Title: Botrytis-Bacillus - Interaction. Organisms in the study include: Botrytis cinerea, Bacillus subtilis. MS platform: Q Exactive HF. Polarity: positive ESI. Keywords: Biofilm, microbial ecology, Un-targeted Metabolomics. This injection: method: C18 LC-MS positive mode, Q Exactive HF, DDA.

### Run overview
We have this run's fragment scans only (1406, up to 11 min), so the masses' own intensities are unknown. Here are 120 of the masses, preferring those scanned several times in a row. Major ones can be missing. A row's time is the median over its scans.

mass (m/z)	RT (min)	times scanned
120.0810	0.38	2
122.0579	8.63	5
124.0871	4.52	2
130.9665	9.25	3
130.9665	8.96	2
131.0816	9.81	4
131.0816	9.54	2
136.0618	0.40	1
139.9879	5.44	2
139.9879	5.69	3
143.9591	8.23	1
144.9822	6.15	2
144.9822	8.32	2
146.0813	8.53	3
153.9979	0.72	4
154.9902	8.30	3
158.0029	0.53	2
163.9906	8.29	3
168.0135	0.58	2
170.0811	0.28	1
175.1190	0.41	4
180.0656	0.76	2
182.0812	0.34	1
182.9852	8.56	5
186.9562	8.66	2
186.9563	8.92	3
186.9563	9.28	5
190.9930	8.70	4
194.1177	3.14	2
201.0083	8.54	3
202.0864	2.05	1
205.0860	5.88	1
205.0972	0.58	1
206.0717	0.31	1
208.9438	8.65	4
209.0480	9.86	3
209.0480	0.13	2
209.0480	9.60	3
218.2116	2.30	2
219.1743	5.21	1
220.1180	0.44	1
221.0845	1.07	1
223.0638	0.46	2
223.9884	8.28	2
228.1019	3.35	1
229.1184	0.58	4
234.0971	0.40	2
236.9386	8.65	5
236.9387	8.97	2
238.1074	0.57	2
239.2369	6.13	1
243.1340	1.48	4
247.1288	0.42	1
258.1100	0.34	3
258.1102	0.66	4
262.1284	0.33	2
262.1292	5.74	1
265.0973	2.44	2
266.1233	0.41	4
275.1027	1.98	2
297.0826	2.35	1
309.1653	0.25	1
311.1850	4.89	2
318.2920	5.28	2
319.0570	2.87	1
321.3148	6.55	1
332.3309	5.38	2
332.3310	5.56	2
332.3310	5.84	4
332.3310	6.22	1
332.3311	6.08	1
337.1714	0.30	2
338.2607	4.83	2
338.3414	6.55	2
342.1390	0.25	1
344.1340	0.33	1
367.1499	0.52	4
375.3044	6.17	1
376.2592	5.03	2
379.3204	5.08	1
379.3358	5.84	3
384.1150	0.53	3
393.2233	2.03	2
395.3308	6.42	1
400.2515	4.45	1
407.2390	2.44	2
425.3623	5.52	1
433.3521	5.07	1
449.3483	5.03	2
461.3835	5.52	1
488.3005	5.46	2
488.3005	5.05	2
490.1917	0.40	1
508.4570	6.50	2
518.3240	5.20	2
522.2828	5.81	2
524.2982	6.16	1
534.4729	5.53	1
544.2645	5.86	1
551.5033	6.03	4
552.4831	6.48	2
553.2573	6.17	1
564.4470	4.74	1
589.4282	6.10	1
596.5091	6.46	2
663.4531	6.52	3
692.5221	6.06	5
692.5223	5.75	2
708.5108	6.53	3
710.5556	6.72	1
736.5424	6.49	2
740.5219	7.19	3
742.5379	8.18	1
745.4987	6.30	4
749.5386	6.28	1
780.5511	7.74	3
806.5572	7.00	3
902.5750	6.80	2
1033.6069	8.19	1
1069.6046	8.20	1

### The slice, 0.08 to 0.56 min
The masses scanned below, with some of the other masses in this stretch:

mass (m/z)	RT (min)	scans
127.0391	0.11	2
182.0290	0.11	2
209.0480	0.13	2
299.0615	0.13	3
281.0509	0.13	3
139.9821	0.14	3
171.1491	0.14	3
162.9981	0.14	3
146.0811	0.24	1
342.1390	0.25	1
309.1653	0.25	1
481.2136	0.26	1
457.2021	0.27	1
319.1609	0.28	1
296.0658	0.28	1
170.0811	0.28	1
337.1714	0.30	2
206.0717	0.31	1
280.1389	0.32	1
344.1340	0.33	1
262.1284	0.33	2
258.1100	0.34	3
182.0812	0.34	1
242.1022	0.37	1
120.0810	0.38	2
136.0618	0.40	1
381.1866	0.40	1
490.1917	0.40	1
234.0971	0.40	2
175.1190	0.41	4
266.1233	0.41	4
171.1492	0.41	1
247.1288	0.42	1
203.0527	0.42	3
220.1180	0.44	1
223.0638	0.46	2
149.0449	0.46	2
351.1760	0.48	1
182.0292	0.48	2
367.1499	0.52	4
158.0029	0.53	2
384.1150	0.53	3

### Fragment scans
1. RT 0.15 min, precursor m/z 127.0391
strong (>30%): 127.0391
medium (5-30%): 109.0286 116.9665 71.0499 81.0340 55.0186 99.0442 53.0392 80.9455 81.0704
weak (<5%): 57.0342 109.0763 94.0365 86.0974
Losses from the precursor: H2O to 109.0286, CO to 99.0442, CH2O2 to 81.0340, C2H2O3 to 53.0392. Fragments with one fitting formula: 109.0286 C6H5O2+, 99.0442 C5H7O2+, 81.0340 C5H5O+, 53.0392 C4H5+. Formula: undetermined. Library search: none.

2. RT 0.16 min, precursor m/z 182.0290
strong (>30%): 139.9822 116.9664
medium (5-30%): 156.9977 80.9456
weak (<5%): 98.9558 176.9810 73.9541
Likely inorganic or metal-containing ion. (p = 0.80)

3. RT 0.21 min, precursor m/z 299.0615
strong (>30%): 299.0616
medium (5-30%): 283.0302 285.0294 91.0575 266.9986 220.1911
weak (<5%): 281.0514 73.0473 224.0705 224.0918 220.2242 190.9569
Likely metal adduct ion. (p = 0.52)

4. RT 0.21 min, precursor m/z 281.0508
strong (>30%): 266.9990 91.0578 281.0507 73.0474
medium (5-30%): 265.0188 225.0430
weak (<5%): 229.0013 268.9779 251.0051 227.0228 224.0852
Likely siloxane background ion. (p = 0.95)

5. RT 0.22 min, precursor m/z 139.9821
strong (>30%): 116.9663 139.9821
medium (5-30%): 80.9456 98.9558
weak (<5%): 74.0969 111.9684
Likely inorganic or metal-containing ion. (p = 0.80)

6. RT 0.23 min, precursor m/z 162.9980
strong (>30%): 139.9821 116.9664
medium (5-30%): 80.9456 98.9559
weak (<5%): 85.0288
Likely inorganic or metal-containing ion. (p = 0.80)

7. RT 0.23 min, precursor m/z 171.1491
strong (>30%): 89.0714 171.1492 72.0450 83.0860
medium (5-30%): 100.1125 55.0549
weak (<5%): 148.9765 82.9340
Likely formula C9H18N2O ([M+H]+, ion C9H19N2O+). (p = 0.90).
Ranked candidates for C9H18N2O [M+H]+: 3-Cyclohexyl-1,1-dimethylurea, CN(C)C(=O)NC1CCCCC1 (0.28) | none of these (0.72)
Peak formulas, by exact mass: m/z 171.1492 precursor | m/z 100.1125 C6H14N+ (loss of C3H5NO) | m/z 89.0714 C3H9N2O+ (loss of C6H10) | m/z 83.0860 C6H11+ (loss of C3H8N2O) | m/z 72.0450 C3H6NO+ (loss of C6H13N) | m/z 55.0549 C4H7+

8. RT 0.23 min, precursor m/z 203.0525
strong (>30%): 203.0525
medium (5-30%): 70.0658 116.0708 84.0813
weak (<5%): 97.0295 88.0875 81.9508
Formula: undetermined. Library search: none.

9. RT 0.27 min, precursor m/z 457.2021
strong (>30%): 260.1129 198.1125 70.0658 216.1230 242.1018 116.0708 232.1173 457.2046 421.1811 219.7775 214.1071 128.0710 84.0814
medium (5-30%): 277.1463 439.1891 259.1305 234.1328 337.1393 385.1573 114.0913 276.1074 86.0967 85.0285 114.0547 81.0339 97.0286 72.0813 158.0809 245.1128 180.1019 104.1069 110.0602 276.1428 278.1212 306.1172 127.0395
Losses from the precursor: 2 H2O to 421.1811. Fragments with one fitting formula: 128.0710 C6H10NO2+, 127.0395 C6H7O3+, 116.0708 C5H10NO2+, 114.0913 C6H12NO+, 110.0602 C6H8NO+, 104.1069 C5H14NO+, 97.0286 C5H5O2+, 86.0967 C5H12N+, 85.0285 C4H5O2+, 84.0814 C5H10N+, 81.0339 C5H5O+, 72.0813 C4H10N+, 70.0658 C4H8N+. Commonly read as 86.0967 (leucine or isoleucine immonium), 84.0814 (lysine or pipecolate immonium), 70.0658 (proline immonium), though other structures fit. Formula: undetermined. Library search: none.

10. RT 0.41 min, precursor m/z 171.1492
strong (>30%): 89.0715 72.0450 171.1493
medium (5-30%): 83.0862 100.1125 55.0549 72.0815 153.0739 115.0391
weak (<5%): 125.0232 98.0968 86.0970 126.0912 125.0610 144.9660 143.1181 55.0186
Likely formula C9H18N2O ([M+H]+, ion C9H19N2O+). (p = 0.87).
Ranked candidates for C9H18N2O [M+H]+: 3-Cyclohexyl-1,1-dimethylurea, CN(C)C(=O)NC1CCCCC1 (0.27) | none of these (0.73)
Peak formulas, by exact mass: m/z 171.1493 precursor | m/z 100.1125 C6H14N+ (loss of C3H5NO) | m/z 89.0715 C3H9N2O+ (loss of C6H10) | m/z 83.0862 C6H11+ (loss of C3H8N2O) | m/z 72.0815 C4H10N+ (loss of C5H9NO) | m/z 72.0450 C3H6NO+ (loss of C6H13N) | m/z 55.0549 C4H7+

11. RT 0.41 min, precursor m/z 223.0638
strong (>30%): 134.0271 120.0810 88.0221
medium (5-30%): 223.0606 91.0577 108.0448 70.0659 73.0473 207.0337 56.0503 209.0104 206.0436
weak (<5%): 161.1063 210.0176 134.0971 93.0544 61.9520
Fragments with one fitting formula: 120.0810 C8H10N+, 108.0448 C6H6NO+. Commonly read as 120.0810 (phenylalanine immonium), though other structures fit. Formula: undetermined. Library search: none.

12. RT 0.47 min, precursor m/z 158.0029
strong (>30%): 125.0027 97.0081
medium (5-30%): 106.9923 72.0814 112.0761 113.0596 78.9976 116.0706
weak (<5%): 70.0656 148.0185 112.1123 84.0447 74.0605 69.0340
Formula: undetermined. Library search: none.

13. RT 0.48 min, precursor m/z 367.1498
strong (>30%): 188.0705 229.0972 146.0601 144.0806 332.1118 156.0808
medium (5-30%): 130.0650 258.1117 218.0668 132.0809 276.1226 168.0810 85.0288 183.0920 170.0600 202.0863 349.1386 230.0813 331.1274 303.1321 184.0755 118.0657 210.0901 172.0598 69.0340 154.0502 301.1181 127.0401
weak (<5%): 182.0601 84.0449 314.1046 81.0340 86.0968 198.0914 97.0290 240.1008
Likely 1-beta-D-Glucopyranosyl-L-tryptophan, NC(Cc1cn(C2OC(CO)C(O)C(O)C2O)c2ccccc12)C(=O)O (C17H22N2O7, [M+H]+). (p = 0.70). Likely class: Nucleoside and nucleotide analogues.
Ranked candidates for C17H22N2O7 [M+H]+: 1-beta-D-Glucopyranosyl-L-tryptophan, NC(Cc1cn(C2OC(CO)C(O)C(O)C2O)c2ccccc12)C(=O)O (0.70) | Tryptophan 2-C-mannoside, NC(Cc1c(C2OC(CO)C(O)C(O)C2O)[nH]c2ccccc12)C(=O)O (0.09) | none of these (0.21)
Peak formulas, by exact mass: m/z 301.1181 C16H17N2O4+ | m/z 230.0813 C13H12NO3+ | m/z 229.0972 C13H13N2O2+ | m/z 218.0668 C8H12NO6+ | m/z 202.0863 C12H12NO2+ | m/z 198.0914 C13H12NO+ | m/z 188.0705 C11H10NO2+ | m/z 184.0755 C12H10NO+ | m/z 183.0920 C12H11N2+ | m/z 182.0601 C12H8NO+ | m/z 170.0600 C11H8NO+ | m/z 168.0810 C12H10N+ | m/z 156.0808 C11H10N+ | m/z 154.0502 C7H8NO3+ | m/z 146.0601 C9H8NO+ | m/z 144.0806 C10H10N+ | m/z 132.0809 C9H10N+ | m/z 130.0650 C9H8N+ indolylmethyl (quinolinium) | m/z 127.0401 C6H7O3+ | m/z 118.0657 C8H8N+ | m/z 97.0290 C5H5O2+ | m/z 86.0968 C5H12N+ | m/z 85.0288 C4H5O2+ | m/z 84.0449 C4H6NO+ | m/z 81.0340 C5H5O+ | m/z 69.0340 C4H5O+

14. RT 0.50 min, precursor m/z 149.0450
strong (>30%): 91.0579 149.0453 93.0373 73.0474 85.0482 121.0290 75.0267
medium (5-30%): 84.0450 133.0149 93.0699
Fragments with one fitting formula: 84.0450 C4H6NO+. Commonly read as 84.0450 (glutamate or glutamine fragment), though other structures fit. Formula: undetermined. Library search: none.

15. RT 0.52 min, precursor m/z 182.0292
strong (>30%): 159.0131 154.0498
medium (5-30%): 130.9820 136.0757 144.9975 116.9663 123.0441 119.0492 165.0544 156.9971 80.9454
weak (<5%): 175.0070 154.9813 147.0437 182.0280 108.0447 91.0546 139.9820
Likely inorganic or metal-containing ion. This scan alone may not settle the call. (p = 0.78)

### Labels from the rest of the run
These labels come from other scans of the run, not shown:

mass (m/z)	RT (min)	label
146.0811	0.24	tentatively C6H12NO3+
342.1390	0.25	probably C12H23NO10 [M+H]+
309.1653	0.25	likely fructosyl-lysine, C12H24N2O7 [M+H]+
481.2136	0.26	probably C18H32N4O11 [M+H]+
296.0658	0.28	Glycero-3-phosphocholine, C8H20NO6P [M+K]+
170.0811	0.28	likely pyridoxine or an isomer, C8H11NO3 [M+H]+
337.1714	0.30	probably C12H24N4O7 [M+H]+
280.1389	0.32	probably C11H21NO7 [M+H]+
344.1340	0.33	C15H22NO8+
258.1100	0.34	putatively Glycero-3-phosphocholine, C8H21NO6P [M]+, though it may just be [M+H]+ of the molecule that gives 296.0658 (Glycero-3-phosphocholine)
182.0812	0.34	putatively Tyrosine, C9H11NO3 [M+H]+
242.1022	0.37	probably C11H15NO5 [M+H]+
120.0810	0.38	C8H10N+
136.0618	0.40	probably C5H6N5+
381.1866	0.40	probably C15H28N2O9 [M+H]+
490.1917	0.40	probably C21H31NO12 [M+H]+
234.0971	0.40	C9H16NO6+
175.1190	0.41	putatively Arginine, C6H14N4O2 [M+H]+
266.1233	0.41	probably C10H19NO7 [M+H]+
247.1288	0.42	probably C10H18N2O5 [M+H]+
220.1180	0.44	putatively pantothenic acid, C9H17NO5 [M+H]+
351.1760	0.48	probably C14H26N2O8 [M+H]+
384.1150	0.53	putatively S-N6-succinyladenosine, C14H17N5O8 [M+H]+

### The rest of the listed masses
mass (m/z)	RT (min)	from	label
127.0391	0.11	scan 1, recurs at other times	not assigned (perhaps background, or a peak's tail)
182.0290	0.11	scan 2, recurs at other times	probably an inorganic or metal-containing ion (perhaps background, or a peak's tail)
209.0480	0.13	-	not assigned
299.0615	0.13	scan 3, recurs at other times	probably a metal adduct ion (perhaps background, or a peak's tail)
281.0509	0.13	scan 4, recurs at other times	probably a siloxane background ion (perhaps background, or a peak's tail)
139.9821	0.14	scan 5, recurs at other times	probably an inorganic or metal-containing ion (perhaps background, or a peak's tail)
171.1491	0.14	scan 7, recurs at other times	probably C9H18N2O [M+H]+ (perhaps background, or a peak's tail)
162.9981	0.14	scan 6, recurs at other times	probably an inorganic or metal-containing ion (perhaps background, or a peak's tail)
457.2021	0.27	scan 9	not assigned
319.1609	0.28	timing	probably [M+H-H2O]+ of the molecule that gives 337.1714 (C12H24N4O7)
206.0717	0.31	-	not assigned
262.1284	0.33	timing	probably [M+H-H2O]+ of the molecule that gives 280.1389 (C11H21NO7)
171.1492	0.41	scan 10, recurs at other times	probably C9H18N2O [M+H]+ (perhaps background, or a peak's tail)
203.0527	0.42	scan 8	not assigned
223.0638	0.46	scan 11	not assigned
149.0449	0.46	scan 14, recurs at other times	not assigned (perhaps background, or a peak's tail)
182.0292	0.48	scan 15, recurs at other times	probably an inorganic or metal-containing ion (perhaps background, or a peak's tail)
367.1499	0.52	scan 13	likely 1-beta-D-Glucopyranosyl-L-tryptophan, C17H22N2O7 [M+H]+
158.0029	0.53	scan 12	not assigned

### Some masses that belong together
- At 0.30 min, 2 masses probably come from one molecule, C12H24N4O7: 337.1714 [M+H]+ and 319.1609 [M+H-H2O]+.
- At 0.32 min, 2 masses probably come from one molecule, C11H21NO7: 280.1389 [M+H]+ and 262.1284 [M+H-H2O]+.